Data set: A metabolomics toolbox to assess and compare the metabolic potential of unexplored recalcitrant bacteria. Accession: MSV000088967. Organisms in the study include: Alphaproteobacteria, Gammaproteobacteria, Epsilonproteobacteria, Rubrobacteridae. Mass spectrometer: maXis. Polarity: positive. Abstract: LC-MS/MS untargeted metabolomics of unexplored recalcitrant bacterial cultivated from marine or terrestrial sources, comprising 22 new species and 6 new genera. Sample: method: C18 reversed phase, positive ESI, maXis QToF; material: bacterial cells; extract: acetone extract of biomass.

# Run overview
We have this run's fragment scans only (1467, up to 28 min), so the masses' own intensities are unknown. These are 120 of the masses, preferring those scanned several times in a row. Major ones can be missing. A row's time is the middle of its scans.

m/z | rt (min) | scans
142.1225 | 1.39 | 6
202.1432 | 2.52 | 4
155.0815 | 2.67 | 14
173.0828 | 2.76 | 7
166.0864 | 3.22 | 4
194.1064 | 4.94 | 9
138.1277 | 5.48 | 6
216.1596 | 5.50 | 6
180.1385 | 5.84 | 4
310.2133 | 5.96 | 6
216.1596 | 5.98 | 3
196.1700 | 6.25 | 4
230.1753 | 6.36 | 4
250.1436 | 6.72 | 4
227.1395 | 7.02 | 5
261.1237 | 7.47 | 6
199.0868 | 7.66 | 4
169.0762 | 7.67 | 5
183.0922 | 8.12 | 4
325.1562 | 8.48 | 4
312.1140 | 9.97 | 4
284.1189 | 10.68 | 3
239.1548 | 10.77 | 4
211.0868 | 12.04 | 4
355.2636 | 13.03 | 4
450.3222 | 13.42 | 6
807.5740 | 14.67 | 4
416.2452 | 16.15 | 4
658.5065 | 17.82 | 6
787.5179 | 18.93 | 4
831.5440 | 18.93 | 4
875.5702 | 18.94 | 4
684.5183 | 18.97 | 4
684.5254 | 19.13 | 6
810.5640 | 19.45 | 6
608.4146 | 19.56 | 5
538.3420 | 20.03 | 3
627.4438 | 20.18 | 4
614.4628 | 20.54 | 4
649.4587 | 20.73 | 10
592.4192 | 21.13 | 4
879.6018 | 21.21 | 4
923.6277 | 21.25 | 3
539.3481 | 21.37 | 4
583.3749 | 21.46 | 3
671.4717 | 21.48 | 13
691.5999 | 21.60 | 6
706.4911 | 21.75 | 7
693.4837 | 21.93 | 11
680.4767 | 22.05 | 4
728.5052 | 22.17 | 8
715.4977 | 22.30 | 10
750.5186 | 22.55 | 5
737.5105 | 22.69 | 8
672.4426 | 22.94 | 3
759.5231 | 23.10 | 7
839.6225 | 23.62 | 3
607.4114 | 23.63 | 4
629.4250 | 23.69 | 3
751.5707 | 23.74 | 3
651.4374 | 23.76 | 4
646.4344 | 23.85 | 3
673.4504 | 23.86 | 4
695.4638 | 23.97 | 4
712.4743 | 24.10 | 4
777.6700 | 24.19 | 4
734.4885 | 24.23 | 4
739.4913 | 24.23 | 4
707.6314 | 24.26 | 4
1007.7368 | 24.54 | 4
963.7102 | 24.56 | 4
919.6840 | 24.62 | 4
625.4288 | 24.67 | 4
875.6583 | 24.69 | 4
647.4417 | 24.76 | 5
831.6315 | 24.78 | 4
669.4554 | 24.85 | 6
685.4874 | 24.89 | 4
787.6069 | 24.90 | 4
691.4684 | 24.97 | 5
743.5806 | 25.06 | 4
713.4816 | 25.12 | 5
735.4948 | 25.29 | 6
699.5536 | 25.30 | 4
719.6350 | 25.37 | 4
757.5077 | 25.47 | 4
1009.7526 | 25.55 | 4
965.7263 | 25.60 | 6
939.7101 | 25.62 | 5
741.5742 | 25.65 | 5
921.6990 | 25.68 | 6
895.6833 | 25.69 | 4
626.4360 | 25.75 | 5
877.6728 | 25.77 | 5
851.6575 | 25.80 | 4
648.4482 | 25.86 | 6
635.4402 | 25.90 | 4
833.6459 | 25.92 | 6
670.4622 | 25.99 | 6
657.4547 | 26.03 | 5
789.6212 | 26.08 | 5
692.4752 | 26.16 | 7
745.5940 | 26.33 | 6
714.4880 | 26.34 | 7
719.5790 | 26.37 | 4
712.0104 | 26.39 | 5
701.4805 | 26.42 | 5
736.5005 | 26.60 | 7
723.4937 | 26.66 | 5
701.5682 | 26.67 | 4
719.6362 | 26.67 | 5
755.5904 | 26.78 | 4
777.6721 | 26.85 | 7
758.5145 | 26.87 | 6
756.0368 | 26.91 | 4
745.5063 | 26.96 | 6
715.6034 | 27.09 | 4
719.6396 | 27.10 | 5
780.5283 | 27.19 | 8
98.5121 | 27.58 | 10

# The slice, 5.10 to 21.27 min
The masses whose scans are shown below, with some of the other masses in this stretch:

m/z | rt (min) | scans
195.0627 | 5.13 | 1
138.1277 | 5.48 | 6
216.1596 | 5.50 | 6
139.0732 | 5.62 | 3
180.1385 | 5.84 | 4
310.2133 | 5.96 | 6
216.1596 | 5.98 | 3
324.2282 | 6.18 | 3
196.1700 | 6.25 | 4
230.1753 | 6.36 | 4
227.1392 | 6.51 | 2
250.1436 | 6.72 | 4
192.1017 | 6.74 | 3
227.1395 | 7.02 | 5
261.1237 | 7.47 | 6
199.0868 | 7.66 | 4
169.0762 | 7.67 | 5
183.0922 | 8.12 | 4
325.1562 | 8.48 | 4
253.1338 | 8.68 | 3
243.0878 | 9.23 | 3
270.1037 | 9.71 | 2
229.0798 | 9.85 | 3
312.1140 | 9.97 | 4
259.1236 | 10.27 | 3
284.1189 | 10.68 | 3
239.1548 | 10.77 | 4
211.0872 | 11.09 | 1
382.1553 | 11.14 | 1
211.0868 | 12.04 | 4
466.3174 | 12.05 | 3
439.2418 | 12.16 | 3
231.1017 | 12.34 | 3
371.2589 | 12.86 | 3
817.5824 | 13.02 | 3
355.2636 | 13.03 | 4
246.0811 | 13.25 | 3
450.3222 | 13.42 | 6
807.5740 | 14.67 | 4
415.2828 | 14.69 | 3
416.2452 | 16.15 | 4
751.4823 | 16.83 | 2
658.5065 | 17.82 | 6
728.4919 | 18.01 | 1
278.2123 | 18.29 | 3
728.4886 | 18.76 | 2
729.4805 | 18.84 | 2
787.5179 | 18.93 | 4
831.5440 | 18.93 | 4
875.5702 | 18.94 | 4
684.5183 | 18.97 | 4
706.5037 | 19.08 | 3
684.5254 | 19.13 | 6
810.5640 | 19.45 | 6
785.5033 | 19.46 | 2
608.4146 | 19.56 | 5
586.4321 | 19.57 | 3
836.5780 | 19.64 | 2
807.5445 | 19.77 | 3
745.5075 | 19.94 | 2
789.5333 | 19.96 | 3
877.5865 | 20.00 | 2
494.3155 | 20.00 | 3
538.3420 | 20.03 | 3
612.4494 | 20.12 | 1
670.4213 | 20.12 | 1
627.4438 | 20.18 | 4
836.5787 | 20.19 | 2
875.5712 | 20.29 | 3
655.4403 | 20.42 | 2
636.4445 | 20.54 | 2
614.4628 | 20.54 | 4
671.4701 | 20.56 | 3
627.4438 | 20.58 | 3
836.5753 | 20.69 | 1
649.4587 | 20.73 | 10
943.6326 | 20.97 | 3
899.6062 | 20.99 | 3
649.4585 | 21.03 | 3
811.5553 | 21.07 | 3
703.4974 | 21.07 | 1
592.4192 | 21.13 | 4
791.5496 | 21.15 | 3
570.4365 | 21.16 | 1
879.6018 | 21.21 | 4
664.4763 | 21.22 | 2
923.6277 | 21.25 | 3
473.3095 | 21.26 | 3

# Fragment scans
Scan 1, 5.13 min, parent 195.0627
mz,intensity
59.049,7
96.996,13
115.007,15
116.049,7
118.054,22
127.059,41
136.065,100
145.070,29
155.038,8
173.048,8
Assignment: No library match. No confident formula. Small ions: 116.049 C8H6N+, 59.049 C3H7O+.

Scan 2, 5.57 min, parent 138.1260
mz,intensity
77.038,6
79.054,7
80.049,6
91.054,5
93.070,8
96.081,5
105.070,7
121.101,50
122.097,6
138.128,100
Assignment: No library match. No confident formula. Small ions: 121.101 C9H13+, 96.081 C6H10N+, 93.070 C7H9+, 80.049 C5H6N+, 79.054 C6H7+.

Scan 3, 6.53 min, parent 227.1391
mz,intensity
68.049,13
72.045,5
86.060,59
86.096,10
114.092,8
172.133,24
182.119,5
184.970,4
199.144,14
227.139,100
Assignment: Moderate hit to cyclo(L-Leu-L-4-Hyp), CC(C)CC1NC(=O)C2CC(O)CN2C1=O; C11H18N2O3 as [M+H]+. The formula is firmer than the structure. Class: Organic acids and derivatives / Carboxylic acids and derivatives.
Peaks:
- 227.139 C11H19N2O3+ precursor
- 199.144 C10H19N2O2+ loss of CO
- 182.119 C10H16NO2+ loss of CH3NO
- 114.092 C6H12NO+
- 86.096 C5H12N+
- 86.060 C4H8NO+
- 72.045 C3H6NO+
- 68.049 C4H6N+

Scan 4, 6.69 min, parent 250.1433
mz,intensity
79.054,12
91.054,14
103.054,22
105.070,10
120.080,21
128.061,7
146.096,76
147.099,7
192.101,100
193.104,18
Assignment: Composition C14H20NO3+; not identified further. Confidence 1.00. Class: Carboxylic acids and derivatives.
Peaks:
- 192.101 C11H14NO2+ loss of C3H6O
- 146.096 C10H12N+
- 120.080 C8H10N+
- 105.070 C8H9+
- 103.054 C8H7+
- 91.054 C7H7+
- 79.054 C6H7+

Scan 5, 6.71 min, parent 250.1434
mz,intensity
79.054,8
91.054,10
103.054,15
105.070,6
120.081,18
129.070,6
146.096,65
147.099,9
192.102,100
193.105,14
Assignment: Composition C14H20NO3+; not identified further. Confidence 1.00. Class: Carboxylic acids and derivatives.
Peaks:
- 192.102 C11H14NO2+ loss of C3H6O
- 146.096 C10H12N+
- 129.070 C10H9+
- 120.081 C8H10N+
- 105.070 C8H9+
- 103.054 C8H7+
- 91.054 C7H7+
- 79.054 C6H7+

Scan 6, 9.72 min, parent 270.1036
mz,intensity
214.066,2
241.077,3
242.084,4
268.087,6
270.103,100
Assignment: Ion C18H12N3+, likely [M+H]+ of C18H11N3; structure open. Confidence 0.90.
Peaks:
- 270.103 C18H12N3+ precursor
- 242.084 C17H10N2+•
- 241.077 C17H9N2+ loss of CH3N
Chance of each structure for C18H11N3 [M+H]+:
- 12-Deoxyascididemin, c1ccc2c(c1)Nc1cc3cccnc3c3nccc-2c13 (11%)
- c1ccc2c(c1)[nH]c1c3cccnc3c3cccnc3c21 (3%)
- c1ccc2c(c1)[nH]c1cc3c(ccc4ccncc43)nc12 (3%)
- none of these (83%)

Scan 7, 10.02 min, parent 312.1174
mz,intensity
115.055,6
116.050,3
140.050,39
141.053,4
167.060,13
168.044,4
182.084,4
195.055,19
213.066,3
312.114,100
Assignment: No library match. Candidate ion formulas, none certain: C13H18N3O6+, score 0.17. Small ions: 116.050 C8H6N+, 115.055 C9H7+.

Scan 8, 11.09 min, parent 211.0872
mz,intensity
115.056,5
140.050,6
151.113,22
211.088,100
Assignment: Tentative composition C13H11N2O+.

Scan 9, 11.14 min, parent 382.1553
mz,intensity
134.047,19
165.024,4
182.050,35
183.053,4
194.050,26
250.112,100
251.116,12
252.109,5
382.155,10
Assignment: Likely CSc1nc(NCC=C(C)C)c2ncn(C3OC(CO)C(O)C3O)c2n1 (C16H23N5O4S, [M+H]+). Confidence 0.74. Class: Purine nucleosides.
Peaks:
- 382.155 C16H24N5O4S+ precursor
- 252.109 C10H14N5O3+
- 250.112 C11H16N5S+ from *n1cnc2c(NCC=C(C)C)nc(SC)nc21
- 194.050 C7H8N5S+
- 182.050 C6H8N5S+
- 134.047 C5H4N5+
Chance of each structure for C16H23N5O4S [M+H]+:
- CSc1nc(NCC=C(C)C)c2ncn(C3OC(CO)C(O)C3O)c2n1 (74%)
- none of these (26%)

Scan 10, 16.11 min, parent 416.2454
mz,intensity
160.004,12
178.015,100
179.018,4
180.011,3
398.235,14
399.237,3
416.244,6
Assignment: Ion C19H39NNaO5S+, likely [M+Na]+ of C19H39NO5S; structure open. Confidence 0.98. Class: Fatty Acyls.
Peaks:
- 416.244 C19H39NNaO5S+ precursor
- 398.235 C19H37NNaO4S+ loss of H2O
- 160.004 C3H7NNaO3S+

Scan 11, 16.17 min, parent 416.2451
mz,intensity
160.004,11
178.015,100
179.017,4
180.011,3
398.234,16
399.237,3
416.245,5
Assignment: Ion C19H39NNaO5S+, likely [M+Na]+ of C19H39NO5S; structure open. Confidence 0.98. Class: Fatty Acyls.
Peaks:
- 416.245 C19H39NNaO5S+ precursor
- 398.234 C19H37NNaO4S+ loss of H2O
- 178.015 C3H9NNaO4S+
- 160.004 C3H7NNaO3S+

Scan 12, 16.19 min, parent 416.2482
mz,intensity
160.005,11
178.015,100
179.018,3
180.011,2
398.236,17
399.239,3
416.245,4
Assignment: Ion C19H39NNaO5S+, likely [M+Na]+ of C19H39NO5S; structure open. Confidence 0.98. Class: Fatty Acyls.
Peaks:
- 416.245 C19H39NNaO5S+ precursor
- 398.236 C19H37NNaO4S+ loss of H2O
- 178.015 C3H9NNaO4S+
- 160.005 C3H7NNaO3S+

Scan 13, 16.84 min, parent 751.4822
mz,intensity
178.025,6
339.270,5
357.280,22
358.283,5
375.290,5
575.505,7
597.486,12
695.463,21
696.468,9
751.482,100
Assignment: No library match. No confident formula.

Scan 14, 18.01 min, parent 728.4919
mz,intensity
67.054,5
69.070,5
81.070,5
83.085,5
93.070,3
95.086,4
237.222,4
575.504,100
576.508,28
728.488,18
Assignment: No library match. No confident formula. Small ions: 81.070 C6H9+, 69.070 C5H9+, 67.054 C5H7+.

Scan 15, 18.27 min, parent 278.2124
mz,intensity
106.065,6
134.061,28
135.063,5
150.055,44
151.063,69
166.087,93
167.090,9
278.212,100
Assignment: [M+H]+ of C17H27NO2: 2-Ethylhexyl 4-(dimethylamino)benzoate, CCCCC(CC)COC(=O)c1ccc(N(C)C)cc1. Confidence 0.95. Class: Benzene and substituted derivatives.
Peaks:
- 278.212 C17H28NO2+ precursor
- 166.087 C9H12NO2+ from *OC(=O)c1ccc(N(C)C)cc1
- 151.063 C8H9NO2+•
- 150.055 C8H8NO2+
- 134.061 C8H8NO+
- 106.065 C7H8N+
Chance of each structure for C17H27NO2 [M+H]+:
- 2-Ethylhexyl 4-(dimethylamino)benzoate, CCCCC(CC)COC(=O)c1ccc(N(C)C)cc1 (95%)
- none of these (5%)

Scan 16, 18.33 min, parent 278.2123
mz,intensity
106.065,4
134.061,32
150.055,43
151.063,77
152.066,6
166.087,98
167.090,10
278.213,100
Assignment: [M+H]+ of C17H27NO2: 2-Ethylhexyl 4-(dimethylamino)benzoate, CCCCC(CC)COC(=O)c1ccc(N(C)C)cc1. Confidence 0.95. Class: Benzene and substituted derivatives.
Peaks:
- 278.213 C17H28NO2+ precursor
- 166.087 C9H12NO2+ from *OC(=O)c1ccc(N(C)C)cc1
- 151.063 C8H9NO2+•
- 150.055 C8H8NO2+
- 134.061 C8H8NO+
- 106.065 C7H8N+
Chance of each structure for C17H27NO2 [M+H]+:
- 2-Ethylhexyl 4-(dimethylamino)benzoate, CCCCC(CC)COC(=O)c1ccc(N(C)C)cc1 (95%)
- none of these (5%)

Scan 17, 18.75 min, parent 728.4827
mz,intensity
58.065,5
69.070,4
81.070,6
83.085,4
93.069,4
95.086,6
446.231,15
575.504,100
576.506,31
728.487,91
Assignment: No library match. No confident formula. Small ions: 95.086 C7H11+, 81.070 C6H9+.

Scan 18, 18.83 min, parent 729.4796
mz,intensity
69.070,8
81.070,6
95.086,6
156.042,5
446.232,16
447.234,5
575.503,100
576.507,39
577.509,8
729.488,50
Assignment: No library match. No confident formula. Small ions: 95.086 C7H11+, 81.070 C6H9+, 69.070 C5H9+.

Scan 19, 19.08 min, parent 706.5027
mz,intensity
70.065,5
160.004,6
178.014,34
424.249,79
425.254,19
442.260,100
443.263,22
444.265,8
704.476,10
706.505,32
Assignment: Tentative composition C39H73NNaO6S+. Confidence 0.62.
Peaks:
- 706.505 C39H73NNaO6S+ precursor
- 424.249 C21H39NNaO4S+
- 70.065 C4H8N+

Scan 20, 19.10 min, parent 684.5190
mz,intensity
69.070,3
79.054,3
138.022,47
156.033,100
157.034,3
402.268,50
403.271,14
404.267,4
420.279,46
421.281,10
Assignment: Tentative composition C39H74NO6S+. This scan alone may not settle the call. Confidence 0.67.
Peaks:
- 420.279 C21H42NO5S+
- 402.268 C21H40NO4S+
- 156.033 C3H10NO4S+
- 138.022 C3H8NO3S+

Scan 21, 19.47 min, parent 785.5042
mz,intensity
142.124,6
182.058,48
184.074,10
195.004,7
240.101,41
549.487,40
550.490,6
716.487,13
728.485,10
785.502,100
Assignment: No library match. No confident formula. Small ions: 142.124 C8H16NO+.

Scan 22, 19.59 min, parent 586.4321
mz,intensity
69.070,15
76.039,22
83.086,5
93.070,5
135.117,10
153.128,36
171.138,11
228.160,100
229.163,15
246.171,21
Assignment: Tentative composition C32H60NO8+. Confidence 0.51.
Peaks:
- 246.171 C12H24NO4+
- 228.160 C12H22NO3+
- 171.138 C10H19O2+
- 153.128 C10H17O+
- 135.117 C10H15+
- 93.070 C7H9+
- 83.086 C6H11+
- 76.039 C2H6NO2+
- 69.070 C5H9+

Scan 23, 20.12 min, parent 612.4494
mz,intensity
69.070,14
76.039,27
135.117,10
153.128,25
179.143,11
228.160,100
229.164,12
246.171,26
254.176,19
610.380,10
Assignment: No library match. Candidate ion formulas, none certain: C34H62NO8+, score 0.30. Small ions: 135.117 C10H15+, 76.039 C2H6NO2+, 69.070 C5H9+.

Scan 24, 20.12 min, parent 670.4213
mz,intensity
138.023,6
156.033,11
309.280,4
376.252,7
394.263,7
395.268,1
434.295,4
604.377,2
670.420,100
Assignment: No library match. Candidate ion formulas, none certain: C32H66NO9P2+, score 0.14.

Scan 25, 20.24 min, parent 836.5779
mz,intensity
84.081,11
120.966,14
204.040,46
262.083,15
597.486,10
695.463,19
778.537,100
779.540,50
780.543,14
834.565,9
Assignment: Tentative composition C45H84NNaO9P+. Confidence 0.54.
Peaks:
- 204.040 C5H12NNaO4P+
- 84.081 C5H10N+

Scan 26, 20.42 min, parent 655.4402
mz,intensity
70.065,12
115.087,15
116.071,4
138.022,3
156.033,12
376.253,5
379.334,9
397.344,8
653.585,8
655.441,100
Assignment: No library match. No confident formula. Small ions: 116.071 C5H10NO2+, 115.087 C5H11N2O+, 70.065 C4H8N+. Often a marker: 70.065 (proline immonium); isomers are possible.

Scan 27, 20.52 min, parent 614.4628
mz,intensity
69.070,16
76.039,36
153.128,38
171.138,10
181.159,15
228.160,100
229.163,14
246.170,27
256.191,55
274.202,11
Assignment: Composition C34H64NO8+; not identified further. Confidence 0.99. Class: Carboxylic acids and derivatives.
Peaks:
- 274.202 C14H28NO4+
- 256.191 C14H26NO3+
- 246.170 C12H24NO4+
- 228.160 C12H22NO3+
- 181.159 C12H21O+
- 171.138 C10H19O2+
- 153.128 C10H17O+
- 76.039 C2H6NO2+
- 69.070 C5H9+

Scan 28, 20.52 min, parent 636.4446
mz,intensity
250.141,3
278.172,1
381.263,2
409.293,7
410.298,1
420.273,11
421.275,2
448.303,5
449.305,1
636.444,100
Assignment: Ion C34H63NNaO8+, likely [M+Na]+ of C34H63NO8; structure open. Confidence 0.92. Class: Carboxylic acids and derivatives. This ion alone may not settle the call.
Peaks:
- 636.444 C34H63NNaO8+ precursor
- 448.303 C24H43NNaO5+
- 420.273 C22H39NNaO5+
- 278.172 C14H25NNaO3+
- 250.141 C12H21NNaO3+

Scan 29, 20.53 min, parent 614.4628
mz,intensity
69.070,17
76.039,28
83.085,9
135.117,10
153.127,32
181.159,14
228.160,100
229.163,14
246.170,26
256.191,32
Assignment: Comes out with scan 28, and the two masses fit one molecule, C34H63NO8, as [M+Na]+ there and [M+H]+ here. The ion is then C34H64NO8+.
Peaks:
- 256.191 C14H26NO3+
- 246.170 C12H24NO4+
- 228.160 C12H22NO3+
- 181.159 C12H21O+
- 153.127 C10H17O+
- 135.117 C10H15+
- 83.085 C6H11+
- 76.039 C2H6NO2+
- 69.070 C5H9+

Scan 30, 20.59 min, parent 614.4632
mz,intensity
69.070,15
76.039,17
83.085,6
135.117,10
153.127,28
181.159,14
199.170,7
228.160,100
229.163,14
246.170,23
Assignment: Elutes with scan 28, and the two masses fit one molecule, C34H63NO8, as [M+Na]+ there and [M+H]+ here. The ion is then C34H64NO8+.
Peaks:
- 246.170 C12H24NO4+
- 228.160 C12H22NO3+
- 199.170 C12H23O2+
- 181.159 C12H21O+
- 153.127 C10H17O+
- 135.117 C10H15+
- 83.085 C6H11+
- 76.039 C2H6NO2+
- 69.070 C5H9+

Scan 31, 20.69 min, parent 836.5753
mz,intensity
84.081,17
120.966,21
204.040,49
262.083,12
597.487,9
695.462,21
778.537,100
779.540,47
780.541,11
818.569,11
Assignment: Tentative composition C45H84NNaO9P+. Confidence 0.54.
Peaks:
- 818.569 C45H82NNaO8P+ loss of H2O
- 204.040 C5H12NNaO4P+
- 84.081 C5H10N+

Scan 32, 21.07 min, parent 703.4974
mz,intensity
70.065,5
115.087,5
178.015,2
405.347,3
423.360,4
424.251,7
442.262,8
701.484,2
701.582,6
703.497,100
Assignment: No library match. No confident formula. Small ions: 115.087 C5H11N2O+, 70.065 C4H8N+. Often a marker: 70.065 (proline immonium); isomers are possible.

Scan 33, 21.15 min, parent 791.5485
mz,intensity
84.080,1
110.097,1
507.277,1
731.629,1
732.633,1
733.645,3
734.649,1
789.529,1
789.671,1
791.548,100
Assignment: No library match. No confident formula. Small ions: 110.097 C7H12N+, 84.080 C5H10N+. Often a marker: 84.080 (lysine or pipecolate immonium); isomers are possible.

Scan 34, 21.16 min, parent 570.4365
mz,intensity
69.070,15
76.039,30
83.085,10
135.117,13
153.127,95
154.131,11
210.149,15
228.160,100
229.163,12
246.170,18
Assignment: Tentative composition C32H60NO7+. Confidence 0.54.
Peaks:
- 246.170 C12H24NO4+
- 228.160 C12H22NO3+
- 210.149 C12H20NO2+
- 153.127 C10H17O+
- 135.117 C10H15+
- 83.085 C6H11+
- 76.039 C2H6NO2+
- 69.070 C5H9+

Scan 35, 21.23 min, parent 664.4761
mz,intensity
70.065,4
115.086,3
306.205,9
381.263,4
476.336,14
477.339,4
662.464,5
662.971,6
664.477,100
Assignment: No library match. No confident formula. Small ions: 115.086 C5H11N2O+, 70.065 C4H8N+. Often a marker: 70.065 (proline immonium); isomers are possible.

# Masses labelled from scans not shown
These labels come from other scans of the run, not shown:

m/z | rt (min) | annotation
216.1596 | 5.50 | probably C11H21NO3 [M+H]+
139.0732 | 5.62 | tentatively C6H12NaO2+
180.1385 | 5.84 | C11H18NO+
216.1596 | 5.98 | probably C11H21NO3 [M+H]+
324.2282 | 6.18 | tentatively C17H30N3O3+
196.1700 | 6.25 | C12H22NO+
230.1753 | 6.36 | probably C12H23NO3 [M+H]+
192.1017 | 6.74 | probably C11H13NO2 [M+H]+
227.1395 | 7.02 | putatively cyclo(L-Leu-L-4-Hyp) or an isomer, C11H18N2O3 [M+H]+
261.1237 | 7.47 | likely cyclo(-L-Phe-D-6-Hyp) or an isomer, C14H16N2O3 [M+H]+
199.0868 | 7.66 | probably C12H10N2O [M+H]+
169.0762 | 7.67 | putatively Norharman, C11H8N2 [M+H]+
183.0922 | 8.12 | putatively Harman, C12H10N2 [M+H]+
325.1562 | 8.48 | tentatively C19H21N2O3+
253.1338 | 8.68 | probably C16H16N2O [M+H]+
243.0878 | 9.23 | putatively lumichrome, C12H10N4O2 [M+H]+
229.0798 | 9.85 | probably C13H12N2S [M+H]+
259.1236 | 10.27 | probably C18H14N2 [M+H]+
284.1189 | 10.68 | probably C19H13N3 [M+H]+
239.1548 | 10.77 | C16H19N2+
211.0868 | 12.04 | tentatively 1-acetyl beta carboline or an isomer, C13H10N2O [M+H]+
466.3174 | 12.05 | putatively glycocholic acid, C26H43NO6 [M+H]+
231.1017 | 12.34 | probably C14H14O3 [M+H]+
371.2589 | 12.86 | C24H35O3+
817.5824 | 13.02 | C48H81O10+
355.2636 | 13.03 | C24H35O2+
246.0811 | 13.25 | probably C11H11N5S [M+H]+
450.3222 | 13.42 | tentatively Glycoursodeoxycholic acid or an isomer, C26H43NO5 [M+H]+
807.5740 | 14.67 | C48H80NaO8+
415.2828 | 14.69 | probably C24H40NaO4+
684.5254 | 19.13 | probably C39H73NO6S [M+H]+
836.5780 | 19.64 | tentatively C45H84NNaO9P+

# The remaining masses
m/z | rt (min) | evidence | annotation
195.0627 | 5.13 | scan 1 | not assigned
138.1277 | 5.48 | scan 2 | not assigned
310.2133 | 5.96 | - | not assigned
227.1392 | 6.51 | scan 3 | tentatively cyclo(L-Leu-L-4-Hyp) or an isomer, C11H18N2O3 [M+H]+
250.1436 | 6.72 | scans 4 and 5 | C14H20NO3+
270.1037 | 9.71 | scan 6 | probably C18H11N3 [M+H]+
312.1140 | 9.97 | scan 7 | not assigned
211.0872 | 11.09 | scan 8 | tentatively C13H11N2O+
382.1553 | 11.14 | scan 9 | likely CSc1nc(NCC=C(C)C)c2ncn(C3OC(CO)C(O)C3O)c2n1, C16H23N5O4S [M+H]+
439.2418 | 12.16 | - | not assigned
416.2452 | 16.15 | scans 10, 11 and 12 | probably C19H39NO5S [M+Na]+
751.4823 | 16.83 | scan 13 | not assigned
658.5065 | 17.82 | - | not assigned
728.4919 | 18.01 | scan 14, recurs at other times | not assigned (perhaps background, or a peak's tail)
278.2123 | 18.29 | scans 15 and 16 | 2-Ethylhexyl 4-(dimethylamino)benzoate, C17H27NO2 [M+H]+
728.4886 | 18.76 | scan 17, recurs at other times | not assigned (perhaps background, or a peak's tail)
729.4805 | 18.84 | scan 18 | not assigned
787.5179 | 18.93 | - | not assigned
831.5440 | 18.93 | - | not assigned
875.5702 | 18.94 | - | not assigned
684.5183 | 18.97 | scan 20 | tentatively C39H74NO6S+
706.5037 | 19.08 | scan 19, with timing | probably [M+Na]+ of the molecule that gives 684.5254 (C39H73NO6S)
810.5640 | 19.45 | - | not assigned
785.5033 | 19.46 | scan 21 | not assigned
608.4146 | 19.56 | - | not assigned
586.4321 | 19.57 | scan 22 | tentatively C32H60NO8+
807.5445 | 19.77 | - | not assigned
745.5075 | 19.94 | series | probably a PEG-type polymer or detergent, in a series 44.026 Da apart in neutral mass
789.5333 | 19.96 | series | probably a PEG-type polymer or detergent, in a series 44.026 Da apart in neutral mass
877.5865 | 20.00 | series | probably a PEG-type polymer or detergent, in a series 44.026 Da apart in neutral mass
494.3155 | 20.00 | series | probably a PEG-type polymer or detergent, in a series 44.026 Da apart in neutral mass
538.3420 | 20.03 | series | probably a PEG-type polymer or detergent, in a series 44.026 Da apart in neutral mass
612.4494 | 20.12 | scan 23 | not assigned
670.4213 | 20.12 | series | probably a PEG-type polymer or detergent, in a series 44.026 Da apart in neutral mass
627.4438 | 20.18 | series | probably a PEG-type polymer or detergent, in a series 44.026 Da apart in neutral mass
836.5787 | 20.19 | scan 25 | tentatively C45H84NNaO9P+
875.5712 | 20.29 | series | probably a PEG-type polymer or detergent, in a series 44.026 Da apart in neutral mass
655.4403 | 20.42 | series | probably a PEG-type polymer or detergent, in a series 44.026 Da apart in neutral mass
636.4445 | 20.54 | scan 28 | probably C34H63NO8 [M+Na]+
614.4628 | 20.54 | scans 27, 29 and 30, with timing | probably [M+H]+ of the molecule that gives 636.4445 (C34H63NO8)
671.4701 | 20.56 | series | probably a PEG-type polymer or detergent, in a series 44.026 Da apart in neutral mass
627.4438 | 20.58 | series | probably a PEG-type polymer or detergent, in a series 44.026 Da apart in neutral mass
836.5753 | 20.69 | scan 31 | tentatively C45H84NNaO9P+
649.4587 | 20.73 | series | probably a PEG-type polymer or detergent, in a series 44.026 Da apart in neutral mass
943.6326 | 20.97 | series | probably a PEG-type polymer or detergent, in a series 44.026 Da apart in neutral mass
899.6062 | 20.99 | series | probably a PEG-type polymer or detergent, in a series 44.026 Da apart in neutral mass
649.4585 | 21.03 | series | probably a PEG-type polymer or detergent, in a series 44.026 Da apart in neutral mass
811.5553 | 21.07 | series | probably a PEG-type polymer or detergent, in a series 44.026 Da apart in neutral mass
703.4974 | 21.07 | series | probably a PEG-type polymer or detergent, in a series 44.026 Da apart in neutral mass
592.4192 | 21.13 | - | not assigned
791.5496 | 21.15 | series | probably a PEG-type polymer or detergent, in a series 44.026 Da apart in neutral mass
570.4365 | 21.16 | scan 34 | tentatively C32H60NO7+
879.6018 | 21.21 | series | probably a PEG-type polymer or detergent, in a series 44.026 Da apart in neutral mass
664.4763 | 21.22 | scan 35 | not assigned
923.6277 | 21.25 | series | probably a PEG-type polymer or detergent, in a series 44.026 Da apart in neutral mass
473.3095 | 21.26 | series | probably a PEG-type polymer or detergent, in a series 44.026 Da apart in neutral mass

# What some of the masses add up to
- At 19.13 min, 2 masses probably come from one molecule, C39H73NO6S: 684.5254 [M+H]+ and 706.5037 [M+Na]+.
- At 20.54 min, 2 masses probably come from one molecule, C34H63NO8: 636.4445 [M+Na]+ and 614.4628 [M+H]+.